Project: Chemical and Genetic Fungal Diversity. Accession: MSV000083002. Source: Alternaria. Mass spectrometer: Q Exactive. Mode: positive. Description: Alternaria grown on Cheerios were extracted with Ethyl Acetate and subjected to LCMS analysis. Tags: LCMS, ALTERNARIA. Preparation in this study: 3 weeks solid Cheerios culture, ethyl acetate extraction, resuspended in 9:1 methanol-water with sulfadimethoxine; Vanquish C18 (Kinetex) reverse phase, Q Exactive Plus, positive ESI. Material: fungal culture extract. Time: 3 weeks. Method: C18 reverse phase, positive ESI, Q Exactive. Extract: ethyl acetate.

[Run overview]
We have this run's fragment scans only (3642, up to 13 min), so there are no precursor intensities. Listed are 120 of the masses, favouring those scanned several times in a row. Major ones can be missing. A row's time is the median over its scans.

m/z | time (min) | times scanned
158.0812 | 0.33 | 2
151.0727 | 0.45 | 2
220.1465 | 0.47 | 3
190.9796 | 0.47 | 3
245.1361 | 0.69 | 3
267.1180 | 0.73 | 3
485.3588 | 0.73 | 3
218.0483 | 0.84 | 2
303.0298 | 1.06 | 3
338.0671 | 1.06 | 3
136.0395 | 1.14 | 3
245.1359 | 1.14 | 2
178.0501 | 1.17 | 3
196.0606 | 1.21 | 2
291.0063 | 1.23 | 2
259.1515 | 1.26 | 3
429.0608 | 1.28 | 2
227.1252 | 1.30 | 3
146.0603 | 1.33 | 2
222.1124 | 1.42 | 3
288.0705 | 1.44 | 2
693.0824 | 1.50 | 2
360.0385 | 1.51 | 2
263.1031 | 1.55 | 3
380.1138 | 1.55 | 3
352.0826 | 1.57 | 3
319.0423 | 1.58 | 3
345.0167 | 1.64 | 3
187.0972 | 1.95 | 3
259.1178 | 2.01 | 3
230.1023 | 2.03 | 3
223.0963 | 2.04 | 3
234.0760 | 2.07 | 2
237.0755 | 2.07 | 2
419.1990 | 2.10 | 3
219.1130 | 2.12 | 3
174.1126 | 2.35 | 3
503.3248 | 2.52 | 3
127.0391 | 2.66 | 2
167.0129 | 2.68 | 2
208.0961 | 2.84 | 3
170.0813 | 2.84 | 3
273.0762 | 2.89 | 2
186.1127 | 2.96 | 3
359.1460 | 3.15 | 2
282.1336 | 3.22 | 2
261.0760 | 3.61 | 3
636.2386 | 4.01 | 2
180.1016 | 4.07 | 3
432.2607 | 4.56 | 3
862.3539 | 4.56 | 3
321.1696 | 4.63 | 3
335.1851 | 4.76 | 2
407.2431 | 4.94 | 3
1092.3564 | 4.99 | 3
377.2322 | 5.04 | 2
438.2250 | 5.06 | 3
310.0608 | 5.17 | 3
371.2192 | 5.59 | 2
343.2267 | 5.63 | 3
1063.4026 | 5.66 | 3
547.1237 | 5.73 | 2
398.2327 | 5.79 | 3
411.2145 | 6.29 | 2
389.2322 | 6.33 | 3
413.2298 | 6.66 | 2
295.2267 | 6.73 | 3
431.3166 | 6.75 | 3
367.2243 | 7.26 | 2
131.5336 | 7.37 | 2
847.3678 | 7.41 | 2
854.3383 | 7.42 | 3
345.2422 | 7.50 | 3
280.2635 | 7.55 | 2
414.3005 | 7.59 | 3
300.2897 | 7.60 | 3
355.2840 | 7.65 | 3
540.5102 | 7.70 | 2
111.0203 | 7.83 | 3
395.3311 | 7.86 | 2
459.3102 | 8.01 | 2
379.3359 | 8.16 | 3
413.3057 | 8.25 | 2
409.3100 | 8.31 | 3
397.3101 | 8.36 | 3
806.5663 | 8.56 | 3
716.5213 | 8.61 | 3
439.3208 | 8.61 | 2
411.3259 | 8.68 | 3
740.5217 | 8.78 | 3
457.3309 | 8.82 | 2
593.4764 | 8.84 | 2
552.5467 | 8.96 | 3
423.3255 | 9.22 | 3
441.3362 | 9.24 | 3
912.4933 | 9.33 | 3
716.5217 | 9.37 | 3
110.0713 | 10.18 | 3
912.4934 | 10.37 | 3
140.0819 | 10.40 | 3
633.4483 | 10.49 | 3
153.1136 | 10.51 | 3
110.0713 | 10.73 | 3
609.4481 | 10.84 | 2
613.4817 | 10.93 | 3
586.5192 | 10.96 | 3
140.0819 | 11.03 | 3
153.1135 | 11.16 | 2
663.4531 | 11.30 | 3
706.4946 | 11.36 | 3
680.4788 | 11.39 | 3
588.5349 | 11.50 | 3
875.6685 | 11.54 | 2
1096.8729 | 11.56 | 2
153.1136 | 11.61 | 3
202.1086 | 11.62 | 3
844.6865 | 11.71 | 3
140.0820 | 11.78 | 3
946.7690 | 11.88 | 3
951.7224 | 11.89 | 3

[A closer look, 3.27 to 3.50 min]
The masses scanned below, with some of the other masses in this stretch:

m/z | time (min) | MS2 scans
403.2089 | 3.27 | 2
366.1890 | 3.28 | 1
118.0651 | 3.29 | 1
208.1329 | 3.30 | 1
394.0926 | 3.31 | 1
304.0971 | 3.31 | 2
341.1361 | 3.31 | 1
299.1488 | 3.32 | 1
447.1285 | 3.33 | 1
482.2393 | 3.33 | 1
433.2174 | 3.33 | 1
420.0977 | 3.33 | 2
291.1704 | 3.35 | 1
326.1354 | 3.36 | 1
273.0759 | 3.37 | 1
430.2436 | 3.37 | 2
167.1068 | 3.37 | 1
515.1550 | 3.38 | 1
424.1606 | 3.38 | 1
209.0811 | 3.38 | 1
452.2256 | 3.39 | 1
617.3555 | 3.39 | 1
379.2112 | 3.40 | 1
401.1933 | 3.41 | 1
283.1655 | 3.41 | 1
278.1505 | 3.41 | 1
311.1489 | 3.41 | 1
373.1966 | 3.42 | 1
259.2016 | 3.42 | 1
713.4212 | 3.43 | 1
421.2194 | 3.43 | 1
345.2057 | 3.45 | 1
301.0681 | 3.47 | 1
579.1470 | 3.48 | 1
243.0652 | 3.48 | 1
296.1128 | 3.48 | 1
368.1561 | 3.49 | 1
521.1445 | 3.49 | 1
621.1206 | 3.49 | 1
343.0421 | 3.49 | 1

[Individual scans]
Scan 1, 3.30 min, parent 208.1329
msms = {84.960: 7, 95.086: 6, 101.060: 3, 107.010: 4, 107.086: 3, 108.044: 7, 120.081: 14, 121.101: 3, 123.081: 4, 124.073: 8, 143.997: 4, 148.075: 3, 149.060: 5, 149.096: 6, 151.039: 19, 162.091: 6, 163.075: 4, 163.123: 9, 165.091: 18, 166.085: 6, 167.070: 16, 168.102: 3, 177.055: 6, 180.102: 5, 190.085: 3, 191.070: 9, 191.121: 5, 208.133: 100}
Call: Tentative composition C12H18NO2+. Confidence 0.52.
Peak assignments: 208.133 C12H18NO2+ precursor | 180.102 C10H14NO2+ (loss of C2H4) | 168.102 C9H14NO2+ (loss of C3H4) | 166.085 C9H12NO2+ (loss of C3H6) | 165.091 C10H13O2+ (loss of C2H5N) | 163.075 C10H11O2+ (loss of C2H7N) | 162.091 C10H12NO+ (loss of C2H6O) | 149.096 C10H13O+ (loss of C2H5NO) | 149.060 C9H9O2+ (loss of C3H9N) | 148.075 C9H10NO+ (loss of C3H8O) | 123.081 C8H11O+ (loss of C4H7NO) | 121.101 C9H13+ (loss of C3H5NO2) | 120.081 C8H10N+ (loss of C4H8O2) | 108.044 C6H6NO+ | 107.086 C8H11+ | 101.060 C5H9O2+ | 95.086 C7H11+

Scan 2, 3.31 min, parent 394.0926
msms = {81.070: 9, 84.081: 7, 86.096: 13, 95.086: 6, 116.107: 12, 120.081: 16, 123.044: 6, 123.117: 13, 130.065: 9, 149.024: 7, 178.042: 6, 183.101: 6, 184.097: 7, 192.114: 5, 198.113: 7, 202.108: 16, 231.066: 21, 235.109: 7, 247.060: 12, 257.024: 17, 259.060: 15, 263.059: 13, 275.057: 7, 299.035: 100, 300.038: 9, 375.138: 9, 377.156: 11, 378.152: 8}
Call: Likely formula C15H18Cl2N2O5 ([M+NH4]+, ion C15H22Cl2N3O5+). This scan alone may not settle the call. Confidence 0.75.
Peak assignments: 299.035 C13H13Cl2N2O2+ | 275.057 C8H17Cl2N2O4+ | 263.059 C13H12ClN2O2+ | 259.060 C8H17Cl2N2O3+ | 257.024 C11H11Cl2N2O+ | 247.060 C7H17Cl2N2O3+ | 231.066 C7H17Cl2N2O2+ | 202.108 C9H16NO4+ | 198.113 C10H16NO3+ | 192.114 C10H14N3O+ | 184.097 C9H14NO3+ | 183.101 C10H15O3+ | 178.042 C10H9ClN+ | 149.024 C8H5O3+ | 130.065 C9H8N+ | 123.117 C9H15+ | 123.044 C7H7O2+ | 120.081 C8H10N+ | 116.107 C6H14NO+ | 95.086 C7H11+ | 86.096 C5H12N+ | 84.081 C5H10N+ | 81.070 C6H9+
Ranked candidates for C15H18Cl2N2O5 [M+NH4]+: CC(=O)Nc1ccc(C(O)C(COC(C)=O)NC(=O)C(Cl)Cl)cc1 (in silico) 0.14 | other 0.86

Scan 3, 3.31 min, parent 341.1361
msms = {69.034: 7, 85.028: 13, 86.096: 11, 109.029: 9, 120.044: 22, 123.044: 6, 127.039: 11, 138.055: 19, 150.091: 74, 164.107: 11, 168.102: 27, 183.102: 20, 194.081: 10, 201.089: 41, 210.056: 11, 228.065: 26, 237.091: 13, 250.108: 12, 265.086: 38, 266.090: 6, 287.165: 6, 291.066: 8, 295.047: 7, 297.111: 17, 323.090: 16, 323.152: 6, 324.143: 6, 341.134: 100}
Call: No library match. Formula: undetermined. Low-mass fragments fit 164.107 C10H14NO+, 150.091 C9H12NO+, 138.055 C7H8NO2+, 127.039 C6H7O3+, 123.044 C7H7O2+, 109.029 C6H5O2+, 86.096 C5H12N+, 85.028 C4H5O2+, 69.034 C4H5O+. Often a marker: 86.096 (leucine or isoleucine immonium); isomers are possible.

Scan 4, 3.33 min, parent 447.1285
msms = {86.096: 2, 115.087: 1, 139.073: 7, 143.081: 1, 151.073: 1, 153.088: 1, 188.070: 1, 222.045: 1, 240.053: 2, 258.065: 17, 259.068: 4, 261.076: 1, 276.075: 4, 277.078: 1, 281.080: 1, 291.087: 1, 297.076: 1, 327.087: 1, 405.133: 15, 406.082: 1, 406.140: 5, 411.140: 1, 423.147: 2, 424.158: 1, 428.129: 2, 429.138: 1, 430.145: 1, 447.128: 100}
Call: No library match. Formula: undetermined. Low-mass fragments fit 143.081 C6H11N2O2+, 86.096 C5H12N+.

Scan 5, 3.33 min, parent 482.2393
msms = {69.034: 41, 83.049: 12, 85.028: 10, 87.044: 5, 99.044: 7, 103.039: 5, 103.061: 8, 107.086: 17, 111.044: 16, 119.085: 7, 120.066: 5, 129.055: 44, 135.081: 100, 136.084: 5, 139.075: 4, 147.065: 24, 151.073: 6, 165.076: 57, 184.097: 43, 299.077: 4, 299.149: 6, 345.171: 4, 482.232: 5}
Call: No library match. Candidate ion formulas, none certain: C24H36NO9+, score 0.53. If right, neutral C24H32O9, [M+NH4]+. Assuming C24H36NO9+: assigned ions: 299.149 C15H23O6+, 184.097 C9H14NO3+, 165.076 C6H13O5+, 147.065 C6H11O4+, 139.075 C8H11O2+, 135.081 C9H11O+, 129.055 C6H9O3+, 119.085 C9H11+, 111.044 C6H7O2+, 107.086 C8H11+, 103.039 C4H7O3+, 99.044 C5H7O2+, 87.044 C4H7O2+, 85.028 C4H5O2+, 83.049 C5H7O+, 69.034 C4H5O+.

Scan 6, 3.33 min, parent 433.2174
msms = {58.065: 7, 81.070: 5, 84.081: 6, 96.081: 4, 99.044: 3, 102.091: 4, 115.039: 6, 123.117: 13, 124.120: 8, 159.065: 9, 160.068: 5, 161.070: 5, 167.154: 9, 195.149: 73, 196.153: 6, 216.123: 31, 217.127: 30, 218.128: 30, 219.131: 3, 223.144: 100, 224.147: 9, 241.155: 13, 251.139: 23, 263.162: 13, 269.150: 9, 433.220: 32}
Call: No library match. Formula: undetermined. Low-mass fragments fit 167.154 C10H19N2+, 159.065 C7H11O4+, 123.117 C9H15+, 115.039 C5H7O3+, 84.081 C5H10N+, 81.070 C6H9+, 58.065 C3H8N+.

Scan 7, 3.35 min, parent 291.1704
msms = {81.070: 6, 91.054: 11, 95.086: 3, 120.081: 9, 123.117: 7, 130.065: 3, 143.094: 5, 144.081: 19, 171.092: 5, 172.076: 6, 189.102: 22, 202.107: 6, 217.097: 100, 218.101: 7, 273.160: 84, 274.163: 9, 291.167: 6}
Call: Likely formula C16H22N2O3 ([M+H]+, ion C16H23N2O3+). Confidence 0.71.
Peak assignments: 273.160 C16H21N2O2+ (loss of H2O) | 217.097 C12H13N2O2+ (loss of C4H10O) | 189.102 C11H13N2O+ | 172.076 C11H10NO+ | 171.092 C11H11N2+ | 144.081 C10H10N+ | 123.117 C9H15+ | 120.081 C8H10N+ | 91.054 C7H7+ | 81.070 C6H9+

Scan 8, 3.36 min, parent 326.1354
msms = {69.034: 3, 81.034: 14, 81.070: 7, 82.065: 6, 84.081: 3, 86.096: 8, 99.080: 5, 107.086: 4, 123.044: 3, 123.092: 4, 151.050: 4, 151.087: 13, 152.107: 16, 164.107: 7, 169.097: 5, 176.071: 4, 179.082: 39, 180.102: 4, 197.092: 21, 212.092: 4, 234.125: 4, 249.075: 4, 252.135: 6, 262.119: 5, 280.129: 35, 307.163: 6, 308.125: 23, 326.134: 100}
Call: Likely formula C14H19N3O6 ([M+H]+, ion C14H20N3O6+). Confidence 0.79.
Peak assignments: 326.134 C14H20N3O6+ precursor | 308.125 C14H18N3O5+ (loss of H2O) | 280.129 C13H18N3O4+ (loss of CH2O2) | 262.119 C13H16N3O3+ (loss of CH2O2 + H2O) | 252.135 C12H18N3O3+ (loss of C2H2O3) | 249.075 C13H13O5+ (loss of CH7N3O) | 234.125 C12H16N3O2+ (loss of C2H4O4) | 212.092 C10H14NO4+ | 197.092 C9H13N2O3+ | 180.102 C10H14NO2+ | 179.082 C9H11N2O2+ | 176.071 C10H10NO2+ | 169.097 C8H13N2O2+ | 164.107 C10H14NO+ | 152.107 C9H14NO+ | 151.087 C8H11N2O+ | 151.050 C7H7N2O2+ | 123.092 C7H11N2+ | 123.044 C7H7O2+ | 107.086 C8H11+ | 99.080 C6H11O+ | 86.096 C5H12N+ | 84.081 C5H10N+ | 82.065 C5H8N+ | 81.070 C6H9+ | 81.034 C5H5O+ | 69.034 C4H5O+

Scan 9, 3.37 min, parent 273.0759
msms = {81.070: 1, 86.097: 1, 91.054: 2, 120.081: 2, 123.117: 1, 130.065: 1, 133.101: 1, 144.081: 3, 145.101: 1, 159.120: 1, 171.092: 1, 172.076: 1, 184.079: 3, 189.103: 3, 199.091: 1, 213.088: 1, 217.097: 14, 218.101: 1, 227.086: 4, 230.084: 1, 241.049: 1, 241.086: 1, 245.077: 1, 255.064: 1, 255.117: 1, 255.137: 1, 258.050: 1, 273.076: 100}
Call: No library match. Formula: undetermined. Low-mass fragments fit 120.081 C8H10N+, 91.054 C7H7+, 86.097 C5H12N+.

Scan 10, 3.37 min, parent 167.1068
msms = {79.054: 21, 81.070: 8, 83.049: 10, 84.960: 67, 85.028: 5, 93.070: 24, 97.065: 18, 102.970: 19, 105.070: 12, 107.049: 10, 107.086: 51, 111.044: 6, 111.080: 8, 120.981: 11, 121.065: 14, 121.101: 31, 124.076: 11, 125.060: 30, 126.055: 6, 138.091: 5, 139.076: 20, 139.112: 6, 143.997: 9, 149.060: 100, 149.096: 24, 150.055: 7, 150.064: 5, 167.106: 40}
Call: Likely formula C10H14O2 ([M+H]+, ion C10H15O2+). Confidence 0.74.
Peak assignments: 167.106 C10H15O2+ precursor | 149.096 C10H13O+ (loss of H2O) | 139.112 C9H15O+ (loss of CO) | 139.076 C8H11O2+ (loss of C2H4) | 125.060 C7H9O2+ (loss of C3H6) | 121.101 C9H13+ (loss of CH2O2) | 121.065 C8H9O+ (loss of C2H6O) | 111.080 C7H11O+ (loss of C3H4O) | 111.044 C6H7O2+ (loss of C4H8) | 107.086 C8H11+ (loss of C2H4O2) | 107.049 C7H7O+ (loss of C3H8O) | 105.070 C8H9+ (loss of C2H6O2) | 97.065 C6H9O+ (loss of C4H6O) | 93.070 C7H9+ (loss of C3H6O2) | 85.028 C4H5O2+ (loss of C6H10) | 83.049 C5H7O+ (loss of C5H8O) | 81.070 C6H9+ (loss of C4H6O2) | 79.054 C6H7+ (loss of C4H8O2)

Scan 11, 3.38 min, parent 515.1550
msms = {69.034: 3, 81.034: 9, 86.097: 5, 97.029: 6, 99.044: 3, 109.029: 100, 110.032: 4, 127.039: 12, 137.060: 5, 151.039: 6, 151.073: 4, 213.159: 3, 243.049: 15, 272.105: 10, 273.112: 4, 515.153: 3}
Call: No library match. Formula: undetermined. Low-mass fragments fit 137.060 C8H9O2+, 127.039 C6H7O3+, 109.029 C6H5O2+, 97.029 C5H5O2+, 81.034 C5H5O+.

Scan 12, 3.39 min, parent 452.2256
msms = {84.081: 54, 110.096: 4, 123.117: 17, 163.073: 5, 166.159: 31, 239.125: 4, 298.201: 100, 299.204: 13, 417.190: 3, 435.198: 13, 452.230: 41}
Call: Tentatively COC(=O)CCC(=O)OCCN1C(C)(C)CC(OC(=O)CCC(=O)OC)CC1(C)C (C21H35NO8, [M+Na]+). Confidence 0.51.
Peak assignments: 452.230 C21H35NNaO8+ precursor | 298.201 C16H28NO4+ | 239.125 C11H20NaO4+ | 166.159 C11H20N+ | 163.073 C8H12NaO2+ | 123.117 C9H15+ | 84.081 C5H10N+
Ranked candidates for C21H35NO8 [M+Na]+: COC(=O)CCC(=O)OCCN1C(C)(C)CC(OC(=O)CCC(=O)OC)CC1(C)C 0.51 | other 0.49

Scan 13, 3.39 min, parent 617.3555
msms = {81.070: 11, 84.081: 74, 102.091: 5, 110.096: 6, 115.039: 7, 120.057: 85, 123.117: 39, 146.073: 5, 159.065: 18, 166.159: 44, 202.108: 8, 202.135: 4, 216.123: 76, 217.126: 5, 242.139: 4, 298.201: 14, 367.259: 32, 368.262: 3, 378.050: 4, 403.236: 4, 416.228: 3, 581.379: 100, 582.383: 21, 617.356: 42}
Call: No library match. Formula: undetermined. Mass differences fit HCl to 581.379. Low-mass fragments fit 166.159 C11H20N+, 159.065 C7H11O4+, 123.117 C9H15+, 115.039 C5H7O3+, 110.096 C7H12N+, 102.091 C5H12NO+, 84.081 C5H10N+, 81.070 C6H9+. Often a marker: 84.081 (lysine or pipecolate immonium); isomers are possible.

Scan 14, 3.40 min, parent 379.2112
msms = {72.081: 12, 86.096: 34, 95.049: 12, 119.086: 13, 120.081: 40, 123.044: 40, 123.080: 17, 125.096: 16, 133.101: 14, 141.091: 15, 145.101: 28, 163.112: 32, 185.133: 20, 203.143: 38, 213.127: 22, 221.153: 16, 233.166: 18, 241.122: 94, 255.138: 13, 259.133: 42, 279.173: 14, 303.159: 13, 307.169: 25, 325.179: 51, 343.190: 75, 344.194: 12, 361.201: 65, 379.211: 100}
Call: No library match. Formula: undetermined. Mass differences fit H2O to 361.201, 2 H2O to 343.190, 3 H2O to 325.179. Low-mass fragments fit 163.112 C11H15O+, 145.101 C11H13+, 141.091 C8H13O2+, 133.101 C10H13+, 125.096 C8H13O+, 123.080 C8H11O+, 123.044 C7H7O2+, 120.081 C8H10N+, 119.086 C9H11+, 95.049 C6H7O+, 86.096 C5H12N+, 72.081 C4H10N+. Often a marker: 120.081 (phenylalanine immonium), 86.096 (leucine or isoleucine immonium); isomers are possible.

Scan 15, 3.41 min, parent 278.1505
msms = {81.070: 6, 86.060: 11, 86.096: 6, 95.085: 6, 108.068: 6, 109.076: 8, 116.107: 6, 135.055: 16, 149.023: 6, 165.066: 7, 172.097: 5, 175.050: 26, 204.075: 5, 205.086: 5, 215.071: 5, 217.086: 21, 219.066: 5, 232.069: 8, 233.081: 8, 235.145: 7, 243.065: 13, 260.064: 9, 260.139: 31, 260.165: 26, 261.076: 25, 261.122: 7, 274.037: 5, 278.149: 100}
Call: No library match. Formula: undetermined. Mass differences fit H2O to 260.139, HNCO to 235.145. Low-mass fragments fit 172.097 C8H14NO3+, 116.107 C6H14NO+, 109.076 C6H9N2+, 95.085 C7H11+, 86.096 C5H12N+, 86.060 C4H8NO+, 81.070 C6H9+. Often a marker: 86.096 (leucine or isoleucine immonium); isomers are possible.

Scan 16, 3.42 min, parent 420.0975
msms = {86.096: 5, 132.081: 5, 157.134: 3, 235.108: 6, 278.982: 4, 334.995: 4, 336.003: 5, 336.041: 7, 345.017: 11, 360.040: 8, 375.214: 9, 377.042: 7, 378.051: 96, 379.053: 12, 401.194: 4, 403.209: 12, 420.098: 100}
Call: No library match. Formula: undetermined. Mass differences fit C3H6 to 378.051. Low-mass fragments fit 132.081 C9H10N+, 86.096 C5H12N+.

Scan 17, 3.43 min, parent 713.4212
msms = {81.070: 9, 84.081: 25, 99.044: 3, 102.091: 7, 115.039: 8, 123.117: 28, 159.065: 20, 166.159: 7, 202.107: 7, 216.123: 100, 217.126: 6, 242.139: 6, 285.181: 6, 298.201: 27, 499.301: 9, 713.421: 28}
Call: Tentative composition C36H61N2O12+. Confidence 0.67.
Peak assignments: 713.421 C36H61N2O12+ precursor | 499.301 C25H43N2O8+ | 298.201 C16H28NO4+ | 285.181 C14H25N2O4+ | 242.139 C12H20NO4+ | 216.123 C10H18NO4+ | 202.107 C9H16NO4+ | 166.159 C11H20N+ | 159.065 C7H11O4+ | 123.117 C9H15+ | 115.039 C5H7O3+ | 102.091 C5H12NO+ | 84.081 C5H10N+ | 81.070 C6H9+

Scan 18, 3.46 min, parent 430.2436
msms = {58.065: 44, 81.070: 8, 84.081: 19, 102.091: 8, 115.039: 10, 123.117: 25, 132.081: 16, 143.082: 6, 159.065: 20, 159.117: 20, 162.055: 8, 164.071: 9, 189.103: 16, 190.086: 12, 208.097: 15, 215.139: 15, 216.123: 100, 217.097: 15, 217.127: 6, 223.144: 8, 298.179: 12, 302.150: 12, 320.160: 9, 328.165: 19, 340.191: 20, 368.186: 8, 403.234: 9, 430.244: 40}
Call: Appears at about the same time as scan 12, and the two masses fit one molecule, C21H35NO8, as [M+Na]+ there and [M+H]+ here. [M+H]+ of C21H35NO8, probably COC(=O)CCC(=O)OCCN1C(C)(C)CC(OC(=O)CCC(=O)OC)CC1(C)C. This scan alone may not settle the call. Confidence 0.71.
Peak assignments: 430.244 C21H36NO8+ precursor | 403.234 C20H35O8+ (loss of HCN) | 340.191 C21H26NO3+ | 216.123 C10H18NO4+ | 208.097 C11H14NO3+ | 190.086 C11H12NO2+ | 164.071 C9H10NO2+ | 162.055 C9H8NO2+ | 159.117 C12H15+ | 159.065 C7H11O4+ (*CCOC(=O)CCC(=O)OC) | 132.081 C9H10N+ | 123.117 C9H15+ | 115.039 C5H7O3+ (*C(=O)CCC(=O)OC) | 102.091 C5H12NO+ | 84.081 C5H10N+ tetrahydropyridinium (piperidine type) | 81.070 C6H9+ | 58.065 C3H8N+
Ranked candidates for C21H35NO8 [M+H]+: COC(=O)CCC(=O)OCCN1C(C)(C)CC(OC(=O)CCC(=O)OC)CC1(C)C 0.71 | other 0.29

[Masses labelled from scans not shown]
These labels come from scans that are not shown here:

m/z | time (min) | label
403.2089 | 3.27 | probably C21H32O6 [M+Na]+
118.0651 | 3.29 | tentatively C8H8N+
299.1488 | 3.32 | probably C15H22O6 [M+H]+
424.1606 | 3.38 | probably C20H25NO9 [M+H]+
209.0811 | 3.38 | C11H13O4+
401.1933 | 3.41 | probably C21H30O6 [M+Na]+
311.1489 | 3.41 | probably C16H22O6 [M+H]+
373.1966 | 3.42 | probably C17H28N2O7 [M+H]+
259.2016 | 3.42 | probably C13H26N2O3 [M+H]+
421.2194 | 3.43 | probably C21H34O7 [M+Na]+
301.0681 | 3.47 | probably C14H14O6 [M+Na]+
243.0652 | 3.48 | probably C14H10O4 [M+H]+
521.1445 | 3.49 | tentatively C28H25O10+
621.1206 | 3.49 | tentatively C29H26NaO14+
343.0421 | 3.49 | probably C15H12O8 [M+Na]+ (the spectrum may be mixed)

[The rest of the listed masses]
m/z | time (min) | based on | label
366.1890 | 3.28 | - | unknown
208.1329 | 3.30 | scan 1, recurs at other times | tentatively C12H18NO2+ (perhaps background, or a peak's tail)
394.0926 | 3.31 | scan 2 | probably C15H18Cl2N2O5 [M+NH4]+
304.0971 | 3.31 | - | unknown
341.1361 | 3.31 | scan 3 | unknown
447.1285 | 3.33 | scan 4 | unknown
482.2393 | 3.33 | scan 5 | unknown
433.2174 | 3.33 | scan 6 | unknown
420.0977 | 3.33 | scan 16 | unknown
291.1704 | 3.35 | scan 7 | probably C16H22N2O3 [M+H]+
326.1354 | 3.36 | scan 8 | probably C14H19N3O6 [M+H]+
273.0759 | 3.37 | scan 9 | unknown
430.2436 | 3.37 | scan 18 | likely COC(=O)CCC(=O)OCCN1C(C)(C)CC(OC(=O)CCC(=O)OC)CC1(C)C, C21H35NO8 [M+H]+, usually a lab contaminant
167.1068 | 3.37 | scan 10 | probably C10H14O2 [M+H]+
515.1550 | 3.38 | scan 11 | unknown
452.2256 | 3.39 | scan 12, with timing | probably [M+Na]+ of the molecule that gives 430.2436 (C21H35NO8), usually a lab contaminant
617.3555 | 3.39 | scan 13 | unknown
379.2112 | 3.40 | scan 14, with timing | probably [M+H]+ of the molecule that gives 401.1933 (C21H30O6)
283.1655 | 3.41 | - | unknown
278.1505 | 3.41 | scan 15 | unknown
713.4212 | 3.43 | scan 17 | tentatively C36H61N2O12+
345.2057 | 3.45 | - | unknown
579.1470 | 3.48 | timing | probably [2M+Na]+ of the molecule that gives 301.0681 (C14H14O6)
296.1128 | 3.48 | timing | probably [M+NH4]+ of the molecule that gives 301.0681 (C14H14O6)
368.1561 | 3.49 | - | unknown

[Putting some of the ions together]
- At 3.37 min, 2 masses probably come from one molecule, likely COC(=O)CCC(=O)OCCN1C(C)(C)CC(OC(=O)CCC(=O)OC)CC1(C)C (C21H35NO8), usually a lab contaminant: 430.2436 [M+H]+ and 452.2256 [M+Na]+.
- At 3.41 min, 2 masses probably come from one molecule, C21H30O6: 401.1933 [M+Na]+ and 379.2112 [M+H]+.
- At 3.47 min, 3 masses probably come from one molecule, C14H14O6: 301.0681 [M+Na]+, 296.1128 [M+NH4]+ and 579.1470 [2M+Na]+.